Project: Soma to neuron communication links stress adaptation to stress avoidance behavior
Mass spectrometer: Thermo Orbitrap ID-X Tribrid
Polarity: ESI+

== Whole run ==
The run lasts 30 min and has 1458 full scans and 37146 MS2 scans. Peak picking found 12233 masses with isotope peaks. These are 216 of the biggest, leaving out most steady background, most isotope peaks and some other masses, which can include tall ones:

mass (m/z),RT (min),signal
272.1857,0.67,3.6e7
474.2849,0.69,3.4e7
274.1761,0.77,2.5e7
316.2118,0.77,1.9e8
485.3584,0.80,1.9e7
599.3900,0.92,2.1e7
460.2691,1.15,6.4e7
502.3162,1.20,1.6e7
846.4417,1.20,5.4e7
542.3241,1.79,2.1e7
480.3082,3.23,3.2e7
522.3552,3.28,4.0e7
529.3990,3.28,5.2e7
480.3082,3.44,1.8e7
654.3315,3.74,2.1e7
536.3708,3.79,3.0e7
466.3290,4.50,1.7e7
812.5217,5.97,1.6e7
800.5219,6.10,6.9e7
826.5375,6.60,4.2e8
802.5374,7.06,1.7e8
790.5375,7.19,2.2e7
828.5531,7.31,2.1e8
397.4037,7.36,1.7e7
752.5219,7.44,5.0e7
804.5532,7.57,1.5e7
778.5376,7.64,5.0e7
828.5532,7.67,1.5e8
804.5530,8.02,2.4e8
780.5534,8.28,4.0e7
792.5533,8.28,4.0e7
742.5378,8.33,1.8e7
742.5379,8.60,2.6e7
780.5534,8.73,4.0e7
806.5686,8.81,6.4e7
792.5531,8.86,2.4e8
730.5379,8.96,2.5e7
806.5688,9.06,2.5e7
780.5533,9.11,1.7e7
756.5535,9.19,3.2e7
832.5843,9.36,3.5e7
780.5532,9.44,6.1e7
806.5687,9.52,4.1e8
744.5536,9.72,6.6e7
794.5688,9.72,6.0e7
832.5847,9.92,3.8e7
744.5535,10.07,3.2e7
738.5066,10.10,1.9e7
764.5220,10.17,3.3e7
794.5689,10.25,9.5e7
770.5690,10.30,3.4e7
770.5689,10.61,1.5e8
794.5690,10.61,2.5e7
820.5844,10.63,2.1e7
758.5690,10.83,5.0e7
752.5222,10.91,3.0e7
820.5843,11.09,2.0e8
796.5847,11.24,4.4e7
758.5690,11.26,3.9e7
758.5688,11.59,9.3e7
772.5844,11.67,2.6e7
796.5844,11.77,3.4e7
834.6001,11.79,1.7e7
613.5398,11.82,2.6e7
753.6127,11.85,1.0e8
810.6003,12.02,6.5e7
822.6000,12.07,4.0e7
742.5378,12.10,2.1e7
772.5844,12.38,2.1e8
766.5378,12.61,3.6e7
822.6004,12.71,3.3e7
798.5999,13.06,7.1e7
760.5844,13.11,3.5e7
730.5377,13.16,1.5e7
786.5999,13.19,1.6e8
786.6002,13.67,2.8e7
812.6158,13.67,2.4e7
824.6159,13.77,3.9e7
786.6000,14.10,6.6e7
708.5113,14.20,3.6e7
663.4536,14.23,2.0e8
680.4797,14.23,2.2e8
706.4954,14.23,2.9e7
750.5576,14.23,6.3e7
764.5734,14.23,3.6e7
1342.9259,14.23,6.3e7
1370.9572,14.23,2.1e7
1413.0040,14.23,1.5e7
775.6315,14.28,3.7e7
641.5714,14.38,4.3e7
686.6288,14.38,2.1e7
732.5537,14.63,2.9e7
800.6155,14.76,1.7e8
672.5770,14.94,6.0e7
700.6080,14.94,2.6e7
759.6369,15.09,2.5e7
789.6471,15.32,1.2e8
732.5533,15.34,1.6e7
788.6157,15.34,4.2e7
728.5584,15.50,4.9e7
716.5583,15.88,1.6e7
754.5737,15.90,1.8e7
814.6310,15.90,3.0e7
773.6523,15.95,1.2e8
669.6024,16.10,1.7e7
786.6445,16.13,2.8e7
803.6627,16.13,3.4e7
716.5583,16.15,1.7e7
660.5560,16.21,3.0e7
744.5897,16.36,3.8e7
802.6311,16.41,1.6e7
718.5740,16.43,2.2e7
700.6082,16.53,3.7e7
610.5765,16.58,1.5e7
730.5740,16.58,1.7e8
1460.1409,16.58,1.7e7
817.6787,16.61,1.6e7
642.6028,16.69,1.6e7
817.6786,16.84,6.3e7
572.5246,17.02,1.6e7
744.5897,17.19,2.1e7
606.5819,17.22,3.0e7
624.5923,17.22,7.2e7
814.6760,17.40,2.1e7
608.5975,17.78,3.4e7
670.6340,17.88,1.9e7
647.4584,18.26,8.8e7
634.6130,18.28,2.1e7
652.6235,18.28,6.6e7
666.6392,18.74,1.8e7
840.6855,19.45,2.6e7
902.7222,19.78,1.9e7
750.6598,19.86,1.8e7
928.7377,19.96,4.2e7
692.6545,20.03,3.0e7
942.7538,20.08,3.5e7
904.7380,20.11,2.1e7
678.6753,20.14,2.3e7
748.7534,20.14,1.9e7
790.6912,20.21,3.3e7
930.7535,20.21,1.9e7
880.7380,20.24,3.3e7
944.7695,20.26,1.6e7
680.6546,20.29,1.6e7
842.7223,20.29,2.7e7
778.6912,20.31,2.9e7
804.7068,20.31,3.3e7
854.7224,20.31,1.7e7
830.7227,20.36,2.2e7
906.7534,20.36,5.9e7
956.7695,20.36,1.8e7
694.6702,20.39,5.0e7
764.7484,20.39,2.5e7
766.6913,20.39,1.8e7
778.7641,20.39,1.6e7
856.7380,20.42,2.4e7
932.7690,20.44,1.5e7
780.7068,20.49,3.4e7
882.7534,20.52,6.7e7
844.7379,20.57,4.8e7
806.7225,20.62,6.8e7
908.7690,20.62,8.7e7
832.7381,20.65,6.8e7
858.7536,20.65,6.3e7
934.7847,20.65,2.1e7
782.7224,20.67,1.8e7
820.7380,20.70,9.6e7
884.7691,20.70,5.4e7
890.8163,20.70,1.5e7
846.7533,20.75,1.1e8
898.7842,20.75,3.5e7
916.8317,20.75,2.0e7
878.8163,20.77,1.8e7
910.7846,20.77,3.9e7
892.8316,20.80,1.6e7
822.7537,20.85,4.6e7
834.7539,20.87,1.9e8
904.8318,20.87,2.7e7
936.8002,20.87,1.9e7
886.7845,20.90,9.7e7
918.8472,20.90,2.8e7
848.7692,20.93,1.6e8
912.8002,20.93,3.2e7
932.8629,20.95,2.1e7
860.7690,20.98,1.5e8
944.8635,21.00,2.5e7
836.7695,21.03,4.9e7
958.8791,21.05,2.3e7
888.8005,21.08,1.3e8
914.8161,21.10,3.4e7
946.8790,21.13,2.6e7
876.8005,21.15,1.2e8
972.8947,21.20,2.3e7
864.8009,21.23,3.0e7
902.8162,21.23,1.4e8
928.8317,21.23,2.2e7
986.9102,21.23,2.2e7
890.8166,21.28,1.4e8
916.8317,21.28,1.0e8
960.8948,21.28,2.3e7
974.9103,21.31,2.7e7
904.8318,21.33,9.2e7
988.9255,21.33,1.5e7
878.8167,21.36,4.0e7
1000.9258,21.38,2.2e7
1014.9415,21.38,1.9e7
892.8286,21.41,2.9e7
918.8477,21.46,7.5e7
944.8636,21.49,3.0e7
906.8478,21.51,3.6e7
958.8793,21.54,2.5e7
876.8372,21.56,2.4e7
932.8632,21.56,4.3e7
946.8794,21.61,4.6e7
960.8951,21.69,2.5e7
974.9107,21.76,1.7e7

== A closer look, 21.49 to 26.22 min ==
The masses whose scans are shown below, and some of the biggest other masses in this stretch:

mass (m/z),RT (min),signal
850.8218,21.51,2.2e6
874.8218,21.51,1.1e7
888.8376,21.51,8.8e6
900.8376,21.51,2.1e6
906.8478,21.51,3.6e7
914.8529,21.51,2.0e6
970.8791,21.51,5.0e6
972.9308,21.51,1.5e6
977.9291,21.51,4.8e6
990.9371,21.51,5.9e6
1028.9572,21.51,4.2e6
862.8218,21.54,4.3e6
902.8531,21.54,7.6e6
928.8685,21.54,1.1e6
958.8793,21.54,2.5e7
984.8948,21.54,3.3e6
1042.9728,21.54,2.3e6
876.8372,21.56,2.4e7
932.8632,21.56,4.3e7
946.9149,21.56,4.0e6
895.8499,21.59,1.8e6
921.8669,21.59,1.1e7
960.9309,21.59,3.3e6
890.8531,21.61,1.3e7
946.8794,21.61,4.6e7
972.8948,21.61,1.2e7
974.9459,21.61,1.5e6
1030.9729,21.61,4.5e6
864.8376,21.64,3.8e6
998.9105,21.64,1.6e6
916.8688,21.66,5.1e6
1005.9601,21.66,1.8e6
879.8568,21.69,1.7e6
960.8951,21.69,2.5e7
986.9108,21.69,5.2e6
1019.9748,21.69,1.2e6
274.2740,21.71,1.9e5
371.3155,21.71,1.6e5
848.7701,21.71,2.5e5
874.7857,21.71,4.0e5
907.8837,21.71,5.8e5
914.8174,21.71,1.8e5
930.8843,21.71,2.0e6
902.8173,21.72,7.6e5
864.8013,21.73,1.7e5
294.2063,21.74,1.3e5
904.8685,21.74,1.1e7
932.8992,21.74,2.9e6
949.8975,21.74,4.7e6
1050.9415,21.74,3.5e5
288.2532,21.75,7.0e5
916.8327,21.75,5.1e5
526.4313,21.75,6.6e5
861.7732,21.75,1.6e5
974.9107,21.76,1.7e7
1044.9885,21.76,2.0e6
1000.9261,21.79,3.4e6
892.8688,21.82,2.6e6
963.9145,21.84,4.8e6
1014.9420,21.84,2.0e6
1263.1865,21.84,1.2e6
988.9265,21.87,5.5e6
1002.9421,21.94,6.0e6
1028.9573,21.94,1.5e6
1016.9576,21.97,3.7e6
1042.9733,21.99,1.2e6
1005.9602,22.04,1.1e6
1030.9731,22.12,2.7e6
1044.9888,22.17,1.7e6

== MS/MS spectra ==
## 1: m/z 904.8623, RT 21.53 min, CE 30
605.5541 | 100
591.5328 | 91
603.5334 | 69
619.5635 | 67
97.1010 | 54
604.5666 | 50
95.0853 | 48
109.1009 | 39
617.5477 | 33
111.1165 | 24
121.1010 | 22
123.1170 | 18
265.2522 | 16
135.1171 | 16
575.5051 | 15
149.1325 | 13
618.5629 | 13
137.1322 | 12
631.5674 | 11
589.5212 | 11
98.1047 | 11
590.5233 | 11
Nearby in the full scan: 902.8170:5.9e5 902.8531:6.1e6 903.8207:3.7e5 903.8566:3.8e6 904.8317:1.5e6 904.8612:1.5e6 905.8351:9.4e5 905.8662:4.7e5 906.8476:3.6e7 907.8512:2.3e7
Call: By mass alone: 149.1325 C11H17+, 137.1322 C10H17+, 123.1170 C9H15+, 121.1010 C9H13+, 111.1165 C8H15+, 109.1009 C8H13+, 97.1010 C7H13+, 95.0853 C7H11+. The spectrum may be mixed.

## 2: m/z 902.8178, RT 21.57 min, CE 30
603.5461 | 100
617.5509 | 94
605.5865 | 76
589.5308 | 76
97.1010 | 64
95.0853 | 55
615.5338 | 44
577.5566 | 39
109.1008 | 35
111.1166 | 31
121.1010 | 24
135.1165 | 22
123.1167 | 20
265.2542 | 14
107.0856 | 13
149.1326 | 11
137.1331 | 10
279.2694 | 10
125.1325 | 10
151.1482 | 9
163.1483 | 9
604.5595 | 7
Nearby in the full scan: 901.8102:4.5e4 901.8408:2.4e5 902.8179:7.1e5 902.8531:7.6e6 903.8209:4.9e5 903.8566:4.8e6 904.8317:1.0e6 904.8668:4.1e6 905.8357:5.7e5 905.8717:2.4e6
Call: Ion formula C57H108NO6+; adduct and structure open. Class: Glycerolipids. The spectrum may be mixed.
Peak formulas, by exact mass: 95.0853 C7H11+; 97.1010 C7H13+; 107.0856 C8H11+; 109.1008 C8H13+; 111.1166 C8H15+; 121.1010 C9H13+; 123.1167 C9H15+; 125.1325 C9H17+; 135.1165 C10H15+; 137.1331 C10H17+; 149.1326 C11H17+; 151.1482 C11H19+; 163.1483 C12H19+; 605.5865 C40H77O3+; 615.5338 C40H71O4+; 617.5509 C40H73O4+

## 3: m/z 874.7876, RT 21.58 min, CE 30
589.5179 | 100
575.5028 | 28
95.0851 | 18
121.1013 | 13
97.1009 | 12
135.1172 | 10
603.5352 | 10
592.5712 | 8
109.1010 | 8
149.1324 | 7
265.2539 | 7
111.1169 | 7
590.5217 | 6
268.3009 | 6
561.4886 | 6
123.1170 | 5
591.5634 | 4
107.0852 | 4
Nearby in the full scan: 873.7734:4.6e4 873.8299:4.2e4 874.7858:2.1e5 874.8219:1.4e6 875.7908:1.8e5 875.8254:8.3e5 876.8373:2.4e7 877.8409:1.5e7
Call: Tentative composition C55H104NO6+.
Peak formulas, by exact mass: 95.0851 C7H11+; 97.1009 C7H13+; 107.0852 C8H11+; 109.1010 C8H13+; 111.1169 C8H15+; 121.1013 C9H13+; 123.1170 C9H15+; 135.1172 C10H15+; 149.1324 C11H17+; 575.5028 C37H67O4+; 589.5179 C38H69O4+; 603.5352 C39H71O4+

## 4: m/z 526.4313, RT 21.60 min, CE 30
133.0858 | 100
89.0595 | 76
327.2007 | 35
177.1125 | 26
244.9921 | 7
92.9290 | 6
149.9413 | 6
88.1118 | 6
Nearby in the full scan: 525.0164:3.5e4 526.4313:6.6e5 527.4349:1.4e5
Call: Ion C27H60NO8+, likely [M+NH4]+ of C27H56O8; structure open. Class: Organooxygen compounds.
Possible structures for C27H56O8 [M+NH4]+ (probability): CCCCCCCCCCCCCOCCOCCOCCOCCOCCOCCOCCO, p=0.19; CCCCCCCCCCCC(C)OCCOCCOCCOCCOCCOCCOCCO (in silico), p=0.10; something else, p=0.71
Peak formulas, by exact mass: 327.2007 C14H31O8+ (C13H29N lost)

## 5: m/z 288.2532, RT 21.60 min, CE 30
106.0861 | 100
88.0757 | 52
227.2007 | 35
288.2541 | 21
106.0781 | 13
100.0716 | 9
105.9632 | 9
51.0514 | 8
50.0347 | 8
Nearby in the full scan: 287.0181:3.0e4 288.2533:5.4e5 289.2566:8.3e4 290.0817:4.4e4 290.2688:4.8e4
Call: Lauryl diethanolamide, CCCCCCCCCCCC(=O)N(CCO)CCO or a close isomer (C16H33NO3, [M+H]+). Class: Fatty Acyls.
Possible structures for C16H33NO3 [M+H]+ (probability): Lauryl diethanolamide, CCCCCCCCCCCC(=O)N(CCO)CCO, p=0.16; something else, p=0.84
Peak formulas, by exact mass: 88.0757 C4H10NO+; 106.0781 C8H10+•; 106.0861 C4H12NO2+ (C12H22O lost); 227.2007 C14H27O2+ (C2H7NO lost); 288.2541 C16H34NO3+ (precursor)

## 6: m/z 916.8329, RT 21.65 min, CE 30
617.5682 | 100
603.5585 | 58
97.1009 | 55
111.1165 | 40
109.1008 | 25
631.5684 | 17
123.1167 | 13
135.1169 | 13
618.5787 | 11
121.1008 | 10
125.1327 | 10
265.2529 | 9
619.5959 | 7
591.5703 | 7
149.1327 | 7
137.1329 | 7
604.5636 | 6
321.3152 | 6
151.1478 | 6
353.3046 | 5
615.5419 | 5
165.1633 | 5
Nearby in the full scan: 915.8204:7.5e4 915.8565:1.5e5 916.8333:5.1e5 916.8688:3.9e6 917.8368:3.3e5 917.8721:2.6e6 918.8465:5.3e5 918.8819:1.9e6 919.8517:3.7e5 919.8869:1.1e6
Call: Ion formula C58H110NO6+; adduct and structure open. Class: Glycerolipids. The spectrum may be mixed.
Peak formulas, by exact mass: 97.1009 C7H13+; 109.1008 C8H13+; 111.1165 C8H15+; 121.1008 C9H13+; 123.1167 C9H15+; 125.1327 C9H17+; 135.1169 C10H15+; 137.1329 C10H17+; 149.1327 C11H17+; 151.1478 C11H19+; 165.1633 C12H21+; 265.2529 C18H33O+; 321.3152 C22H41O+; 353.3046 C22H41O3+; 591.5703 C39H75O3+; 603.5585 C39H73NO3+•

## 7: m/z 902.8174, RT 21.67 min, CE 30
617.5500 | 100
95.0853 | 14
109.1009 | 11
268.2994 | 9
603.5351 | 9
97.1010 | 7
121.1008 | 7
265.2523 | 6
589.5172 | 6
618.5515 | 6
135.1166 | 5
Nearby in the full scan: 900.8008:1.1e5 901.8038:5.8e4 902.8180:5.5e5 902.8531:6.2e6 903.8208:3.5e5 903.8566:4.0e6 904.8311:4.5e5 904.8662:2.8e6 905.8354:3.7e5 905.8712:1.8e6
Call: Tentative composition C57H108NO6+.
Peak formulas, by exact mass: 95.0853 C7H11+; 97.1010 C7H13+; 109.1009 C8H13+; 121.1008 C9H13+; 135.1166 C10H15+; 265.2523 C18H33O+; 268.2994 C18H38N+; 589.5172 C38H69O4+; 603.5351 C39H71O4+; 617.5500 C40H73O4+

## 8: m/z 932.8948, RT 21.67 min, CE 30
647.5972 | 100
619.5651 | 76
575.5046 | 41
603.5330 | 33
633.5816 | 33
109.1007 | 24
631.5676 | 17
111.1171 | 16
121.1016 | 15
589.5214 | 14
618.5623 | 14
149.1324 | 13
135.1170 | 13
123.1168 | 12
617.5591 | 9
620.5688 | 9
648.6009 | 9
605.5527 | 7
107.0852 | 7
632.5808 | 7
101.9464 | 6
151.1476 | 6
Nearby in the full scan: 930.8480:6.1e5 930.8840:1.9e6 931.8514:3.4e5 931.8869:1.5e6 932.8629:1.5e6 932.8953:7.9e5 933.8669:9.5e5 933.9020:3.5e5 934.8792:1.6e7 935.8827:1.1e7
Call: By mass alone: 151.1476 C11H19+, 149.1324 C11H17+, 135.1170 C10H15+, 123.1168 C9H15+, 111.1171 C8H15+, 109.1007 C8H13+, 107.0852 C8H11+. The spectrum may be mixed.

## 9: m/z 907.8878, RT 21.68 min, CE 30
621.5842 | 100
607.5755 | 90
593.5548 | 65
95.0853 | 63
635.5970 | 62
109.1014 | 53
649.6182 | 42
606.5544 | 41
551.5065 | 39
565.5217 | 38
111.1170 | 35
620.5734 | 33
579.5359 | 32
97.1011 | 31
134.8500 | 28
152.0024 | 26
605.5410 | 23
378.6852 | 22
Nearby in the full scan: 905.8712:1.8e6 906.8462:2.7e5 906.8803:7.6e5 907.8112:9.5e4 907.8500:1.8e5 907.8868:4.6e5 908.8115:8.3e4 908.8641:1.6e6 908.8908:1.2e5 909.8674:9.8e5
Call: Tentative composition C58H116NO5+. The selected precursor is its M+1 isotope peak.

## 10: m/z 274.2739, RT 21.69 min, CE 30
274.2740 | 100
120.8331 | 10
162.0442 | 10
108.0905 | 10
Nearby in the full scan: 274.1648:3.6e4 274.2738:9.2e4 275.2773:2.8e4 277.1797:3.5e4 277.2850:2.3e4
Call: Tentative composition C16H36NO2+. This ion alone may not settle the call.

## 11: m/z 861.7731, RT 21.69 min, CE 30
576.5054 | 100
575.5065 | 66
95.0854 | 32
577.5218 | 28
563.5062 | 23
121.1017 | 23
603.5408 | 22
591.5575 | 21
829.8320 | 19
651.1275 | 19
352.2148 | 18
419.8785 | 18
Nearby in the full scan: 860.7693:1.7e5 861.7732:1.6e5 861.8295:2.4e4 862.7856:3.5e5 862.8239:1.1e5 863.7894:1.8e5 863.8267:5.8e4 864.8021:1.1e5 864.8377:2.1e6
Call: Ion formula C54H102NO6+; adduct and structure open. The selected precursor is its M+1 isotope peak.

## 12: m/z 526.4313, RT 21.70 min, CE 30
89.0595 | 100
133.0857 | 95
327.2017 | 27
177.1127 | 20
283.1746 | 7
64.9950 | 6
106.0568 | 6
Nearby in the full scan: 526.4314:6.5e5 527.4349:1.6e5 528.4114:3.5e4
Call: Ion C27H60NO8+, likely [M+NH4]+ of C27H56O8; structure open.
Possible structures for C27H56O8 [M+NH4]+ (probability): CCCCCCCCCCCCCOCCOCCOCCOCCOCCOCCOCCO, p=0.19; CCCCCCCCCCCC(C)OCCOCCOCCOCCOCCOCCOCCO (in silico), p=0.10; something else, p=0.71
Peak formulas, by exact mass: 283.1746 C12H27O7+

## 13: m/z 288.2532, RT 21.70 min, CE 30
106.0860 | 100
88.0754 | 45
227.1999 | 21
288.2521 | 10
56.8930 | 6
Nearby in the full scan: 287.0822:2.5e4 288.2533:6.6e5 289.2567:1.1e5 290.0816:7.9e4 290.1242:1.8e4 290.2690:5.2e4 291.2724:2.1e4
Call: Lauryl diethanolamide, CCCCCCCCCCCC(=O)N(CCO)CCO or a close isomer (C16H33NO3, [M+H]+). Class: Fatty Acyls.
Possible structures for C16H33NO3 [M+H]+ (probability): Lauryl diethanolamide, CCCCCCCCCCCC(=O)N(CCO)CCO, p=0.16; something else, p=0.84
Peak formulas, by exact mass: 88.0754 C4H10NO+; 106.0860 C4H12NO2+ (C12H22O lost); 227.1999 C14H27O2+ (C2H7NO lost); 288.2521 C16H34NO3+ (precursor)

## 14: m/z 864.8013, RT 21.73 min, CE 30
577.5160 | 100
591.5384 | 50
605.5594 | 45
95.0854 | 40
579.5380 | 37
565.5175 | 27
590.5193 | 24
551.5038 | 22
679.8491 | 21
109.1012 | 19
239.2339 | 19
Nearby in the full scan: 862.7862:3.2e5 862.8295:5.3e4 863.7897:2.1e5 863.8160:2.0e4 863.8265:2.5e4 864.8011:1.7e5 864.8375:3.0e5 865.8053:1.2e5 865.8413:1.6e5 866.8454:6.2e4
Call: Ion formula C54H106NO6+; adduct and structure open. The spectrum may be mixed.

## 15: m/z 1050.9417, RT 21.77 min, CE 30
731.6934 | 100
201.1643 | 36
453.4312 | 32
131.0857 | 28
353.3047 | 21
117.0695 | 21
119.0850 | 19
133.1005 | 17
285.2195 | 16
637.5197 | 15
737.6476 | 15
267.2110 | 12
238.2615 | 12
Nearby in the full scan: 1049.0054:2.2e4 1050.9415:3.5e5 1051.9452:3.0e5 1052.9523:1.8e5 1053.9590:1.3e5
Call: Ion formula C68H124NO6+; adduct and structure open.
Peak formulas, by exact mass: 117.0695 C9H9+; 119.0850 C9H11+; 131.0857 C10H11+; 133.1005 C10H13+; 201.1643 C15H21+; 267.2110 C20H27+; 353.3047 C22H41O3+; 453.4312 C32H55N+•; 731.6934 C51H89NO+•

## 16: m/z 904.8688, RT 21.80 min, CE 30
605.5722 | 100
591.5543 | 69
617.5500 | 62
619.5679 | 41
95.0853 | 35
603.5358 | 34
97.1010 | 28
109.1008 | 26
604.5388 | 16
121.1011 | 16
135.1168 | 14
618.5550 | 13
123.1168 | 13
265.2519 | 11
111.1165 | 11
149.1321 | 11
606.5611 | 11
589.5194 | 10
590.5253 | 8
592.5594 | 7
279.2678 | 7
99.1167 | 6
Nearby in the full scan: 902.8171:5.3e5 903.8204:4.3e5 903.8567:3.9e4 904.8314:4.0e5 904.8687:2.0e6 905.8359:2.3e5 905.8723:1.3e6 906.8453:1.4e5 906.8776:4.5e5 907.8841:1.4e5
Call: Tentative composition C58H114NO5+. A better scan would help confirm this.
Peak formulas, by exact mass: 95.0853 C7H11+; 97.1010 C7H13+; 99.1167 C7H15+; 109.1008 C8H13+; 111.1165 C8H15+; 121.1011 C9H13+; 123.1168 C9H15+; 135.1168 C10H15+; 149.1321 C11H17+; 265.2519 C18H33O+; 279.2678 C19H35O+

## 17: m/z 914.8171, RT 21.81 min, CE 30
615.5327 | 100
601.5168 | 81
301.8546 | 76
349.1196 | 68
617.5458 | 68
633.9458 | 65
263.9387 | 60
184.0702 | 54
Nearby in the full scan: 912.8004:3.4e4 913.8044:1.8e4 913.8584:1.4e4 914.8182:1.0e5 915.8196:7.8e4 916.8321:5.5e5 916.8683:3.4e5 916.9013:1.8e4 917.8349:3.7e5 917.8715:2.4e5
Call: [M+NH4]+ of TG 55:4, C58H104O6 (rule-based lipid annotation).
Peak formulas, by exact mass: 601.5168 C39H69O4+; 615.5327 C40H71O4+

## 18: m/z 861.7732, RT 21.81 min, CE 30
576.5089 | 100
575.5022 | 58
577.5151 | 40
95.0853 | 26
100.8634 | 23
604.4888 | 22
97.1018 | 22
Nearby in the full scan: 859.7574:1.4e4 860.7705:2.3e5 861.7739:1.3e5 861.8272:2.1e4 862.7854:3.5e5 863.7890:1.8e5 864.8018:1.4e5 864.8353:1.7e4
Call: Tentative composition C54H102NO6+.

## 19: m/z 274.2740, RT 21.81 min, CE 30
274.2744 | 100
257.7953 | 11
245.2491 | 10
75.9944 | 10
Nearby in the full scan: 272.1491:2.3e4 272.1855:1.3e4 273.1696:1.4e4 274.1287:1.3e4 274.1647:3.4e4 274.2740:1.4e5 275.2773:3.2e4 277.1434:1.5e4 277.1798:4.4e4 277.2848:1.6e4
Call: Tentative composition C16H36NO2+. This ion alone may not settle the call.

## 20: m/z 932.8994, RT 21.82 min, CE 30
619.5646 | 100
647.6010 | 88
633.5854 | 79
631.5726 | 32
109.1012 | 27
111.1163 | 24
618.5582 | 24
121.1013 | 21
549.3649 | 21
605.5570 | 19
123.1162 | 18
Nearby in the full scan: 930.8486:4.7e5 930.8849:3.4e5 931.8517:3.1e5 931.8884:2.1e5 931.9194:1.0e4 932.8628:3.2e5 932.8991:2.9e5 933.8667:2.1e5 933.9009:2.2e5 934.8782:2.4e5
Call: By mass alone: 123.1162 C9H15+, 121.1013 C9H13+, 111.1163 C8H15+, 109.1012 C8H13+. The spectrum may be mixed.

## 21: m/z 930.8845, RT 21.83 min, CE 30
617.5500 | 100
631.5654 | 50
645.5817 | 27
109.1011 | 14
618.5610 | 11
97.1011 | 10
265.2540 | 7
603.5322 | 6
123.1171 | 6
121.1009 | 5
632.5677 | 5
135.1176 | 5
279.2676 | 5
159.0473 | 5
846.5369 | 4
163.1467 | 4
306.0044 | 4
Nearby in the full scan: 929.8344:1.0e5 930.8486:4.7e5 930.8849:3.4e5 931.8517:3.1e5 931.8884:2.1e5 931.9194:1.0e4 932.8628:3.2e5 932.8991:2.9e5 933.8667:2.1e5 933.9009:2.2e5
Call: Tentative composition C60H116NO5+. The spectrum may be mixed.
Peak formulas, by exact mass: 97.1011 C7H13+; 109.1011 C8H13+; 121.1009 C9H13+; 123.1171 C9H15+; 279.2676 C19H35O+; 603.5322 C39H71O4+; 617.5500 C40H73O4+; 631.5654 C41H75O4+; 645.5817 C42H77O4+

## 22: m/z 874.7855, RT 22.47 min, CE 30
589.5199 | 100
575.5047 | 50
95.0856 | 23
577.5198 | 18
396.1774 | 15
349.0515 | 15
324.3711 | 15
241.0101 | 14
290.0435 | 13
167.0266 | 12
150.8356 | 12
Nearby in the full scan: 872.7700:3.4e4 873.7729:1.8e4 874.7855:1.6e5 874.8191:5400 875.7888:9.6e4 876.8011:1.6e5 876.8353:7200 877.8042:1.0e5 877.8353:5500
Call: Level 3: TG 52:3 | C55H100O6 | [M+NH4]+. Only the total of carbons and double bonds is known.
Peak formulas, by exact mass: 95.0856 C7H11+

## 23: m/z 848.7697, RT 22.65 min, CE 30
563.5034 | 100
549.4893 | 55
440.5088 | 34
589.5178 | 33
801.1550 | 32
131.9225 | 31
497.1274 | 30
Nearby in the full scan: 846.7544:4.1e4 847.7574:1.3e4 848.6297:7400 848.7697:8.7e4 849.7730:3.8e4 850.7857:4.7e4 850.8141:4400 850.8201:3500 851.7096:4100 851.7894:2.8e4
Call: [M+NH4]+ of TG 50:2, C53H98O6 (rule-based lipid annotation).
Peak formulas, by exact mass: 563.5034 C36H67O4+; 589.5178 C38H69O4+

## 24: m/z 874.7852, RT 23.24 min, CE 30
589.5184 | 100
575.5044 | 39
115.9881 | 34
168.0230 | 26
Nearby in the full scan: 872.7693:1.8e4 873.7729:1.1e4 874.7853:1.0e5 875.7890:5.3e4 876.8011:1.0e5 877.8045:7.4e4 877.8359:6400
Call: Ion C55H104NO6+, likely [M+NH4]+ of C55H100O6; structure open. Class: Glycerolipids.
Peak formulas, by exact mass: 589.5184 C38H69O4+

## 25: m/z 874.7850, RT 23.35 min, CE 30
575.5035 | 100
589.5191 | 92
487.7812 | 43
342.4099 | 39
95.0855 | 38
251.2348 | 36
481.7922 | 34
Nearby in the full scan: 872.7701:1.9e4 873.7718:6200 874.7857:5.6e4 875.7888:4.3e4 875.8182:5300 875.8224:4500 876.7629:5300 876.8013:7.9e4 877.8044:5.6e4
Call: Level 3: TG 52:3 | C55H100O6 | [M+NH4]+.
Peak formulas, by exact mass: 95.0855 C7H11+; 575.5035 C37H67O4+; 589.5191 C38H69O4+

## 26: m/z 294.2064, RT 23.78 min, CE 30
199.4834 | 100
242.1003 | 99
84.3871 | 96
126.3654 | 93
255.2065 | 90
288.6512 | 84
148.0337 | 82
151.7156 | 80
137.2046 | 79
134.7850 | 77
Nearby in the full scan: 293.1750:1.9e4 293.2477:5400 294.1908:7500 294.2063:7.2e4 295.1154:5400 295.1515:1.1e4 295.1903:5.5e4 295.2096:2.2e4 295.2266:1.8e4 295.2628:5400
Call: Ion formula C17H28NO3+; adduct and structure open. A better scan would help confirm this. Some main peaks are unassigned, so the spectrum may be mixed.

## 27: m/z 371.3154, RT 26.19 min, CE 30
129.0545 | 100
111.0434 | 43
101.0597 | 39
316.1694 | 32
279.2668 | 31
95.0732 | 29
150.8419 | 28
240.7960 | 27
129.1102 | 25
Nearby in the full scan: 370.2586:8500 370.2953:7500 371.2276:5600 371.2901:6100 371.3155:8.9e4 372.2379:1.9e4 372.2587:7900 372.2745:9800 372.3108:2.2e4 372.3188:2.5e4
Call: Ion formula C22H43O4+; adduct and structure open.
Peak formulas, by exact mass: 101.0597 C5H9O2+; 111.0434 C6H7O2+; 129.0545 C6H9O3+; 279.2668 C19H35O+ (C3H8O3 lost)

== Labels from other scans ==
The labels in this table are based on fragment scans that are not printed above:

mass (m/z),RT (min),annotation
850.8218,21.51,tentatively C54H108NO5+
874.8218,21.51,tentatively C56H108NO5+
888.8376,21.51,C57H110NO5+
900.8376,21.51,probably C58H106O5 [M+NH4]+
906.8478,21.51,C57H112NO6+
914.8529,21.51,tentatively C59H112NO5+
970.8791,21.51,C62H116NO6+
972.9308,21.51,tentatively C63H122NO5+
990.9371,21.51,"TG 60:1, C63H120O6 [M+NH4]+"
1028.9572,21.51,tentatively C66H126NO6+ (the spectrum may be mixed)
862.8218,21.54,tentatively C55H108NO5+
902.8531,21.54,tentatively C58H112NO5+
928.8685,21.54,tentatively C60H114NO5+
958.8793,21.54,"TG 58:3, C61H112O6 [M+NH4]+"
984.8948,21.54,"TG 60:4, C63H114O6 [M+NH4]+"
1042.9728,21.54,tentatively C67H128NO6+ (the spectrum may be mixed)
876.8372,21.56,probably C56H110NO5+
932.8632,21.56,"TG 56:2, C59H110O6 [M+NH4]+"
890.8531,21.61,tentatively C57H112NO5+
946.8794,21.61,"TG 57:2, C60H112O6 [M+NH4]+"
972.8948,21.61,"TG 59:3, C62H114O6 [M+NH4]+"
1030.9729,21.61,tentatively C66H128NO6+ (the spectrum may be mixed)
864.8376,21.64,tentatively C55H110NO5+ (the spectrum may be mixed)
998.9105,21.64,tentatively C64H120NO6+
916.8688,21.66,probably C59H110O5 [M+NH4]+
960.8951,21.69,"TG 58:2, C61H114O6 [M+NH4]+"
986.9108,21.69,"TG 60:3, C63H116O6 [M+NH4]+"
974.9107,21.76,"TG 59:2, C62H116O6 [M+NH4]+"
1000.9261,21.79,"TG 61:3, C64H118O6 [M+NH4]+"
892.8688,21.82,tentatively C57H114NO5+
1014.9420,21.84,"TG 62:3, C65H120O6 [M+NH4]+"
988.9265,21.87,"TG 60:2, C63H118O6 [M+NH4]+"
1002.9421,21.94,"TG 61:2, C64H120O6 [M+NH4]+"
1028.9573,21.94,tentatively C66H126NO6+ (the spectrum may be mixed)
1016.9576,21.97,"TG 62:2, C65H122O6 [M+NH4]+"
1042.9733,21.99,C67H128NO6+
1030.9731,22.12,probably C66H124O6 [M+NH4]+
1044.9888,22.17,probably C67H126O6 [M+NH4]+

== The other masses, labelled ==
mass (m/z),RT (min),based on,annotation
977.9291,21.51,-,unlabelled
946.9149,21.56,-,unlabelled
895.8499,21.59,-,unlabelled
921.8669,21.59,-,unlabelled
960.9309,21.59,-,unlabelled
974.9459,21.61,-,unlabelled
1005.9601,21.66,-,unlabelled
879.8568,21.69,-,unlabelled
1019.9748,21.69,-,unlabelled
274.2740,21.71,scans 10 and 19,tentatively C16H36NO2+
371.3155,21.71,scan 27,C22H43O4+
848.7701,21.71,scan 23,"TG 50:2, C53H98O6 [M+NH4]+"
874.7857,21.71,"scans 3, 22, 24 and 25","TG 52:3, C55H100O6 [M+NH4]+"
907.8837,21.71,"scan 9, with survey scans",probably an isotope peak of 904.8685
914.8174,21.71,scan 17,"TG 55:4, C58H104O6 [M+NH4]+"
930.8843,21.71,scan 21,tentatively C60H116NO5+ (the spectrum may be mixed)
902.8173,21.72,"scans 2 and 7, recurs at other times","C57H108NO6+ (the spectrum may be mixed) (perhaps background, or a peak's tail)"
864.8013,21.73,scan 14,probably C54H106NO6+ (the spectrum may be mixed)
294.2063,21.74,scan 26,probably C17H28NO3+ (the spectrum may be mixed)
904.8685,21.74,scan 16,tentatively C58H114NO5+
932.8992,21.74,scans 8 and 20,unlabelled
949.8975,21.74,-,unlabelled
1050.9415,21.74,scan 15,C68H124NO6+
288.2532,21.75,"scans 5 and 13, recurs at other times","Lauryl diethanolamide or an isomer, C16H33NO3 [M+H]+, usually a lab contaminant (perhaps background, or a peak's tail)"
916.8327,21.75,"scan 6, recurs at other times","C58H110NO6+ (the spectrum may be mixed) (perhaps background, or a peak's tail)"
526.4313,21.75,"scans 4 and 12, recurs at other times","probably C27H56O8 [M+NH4]+ (perhaps background, or a peak's tail)"
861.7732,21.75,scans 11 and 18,perhaps an isotope peak of C54H102NO6+
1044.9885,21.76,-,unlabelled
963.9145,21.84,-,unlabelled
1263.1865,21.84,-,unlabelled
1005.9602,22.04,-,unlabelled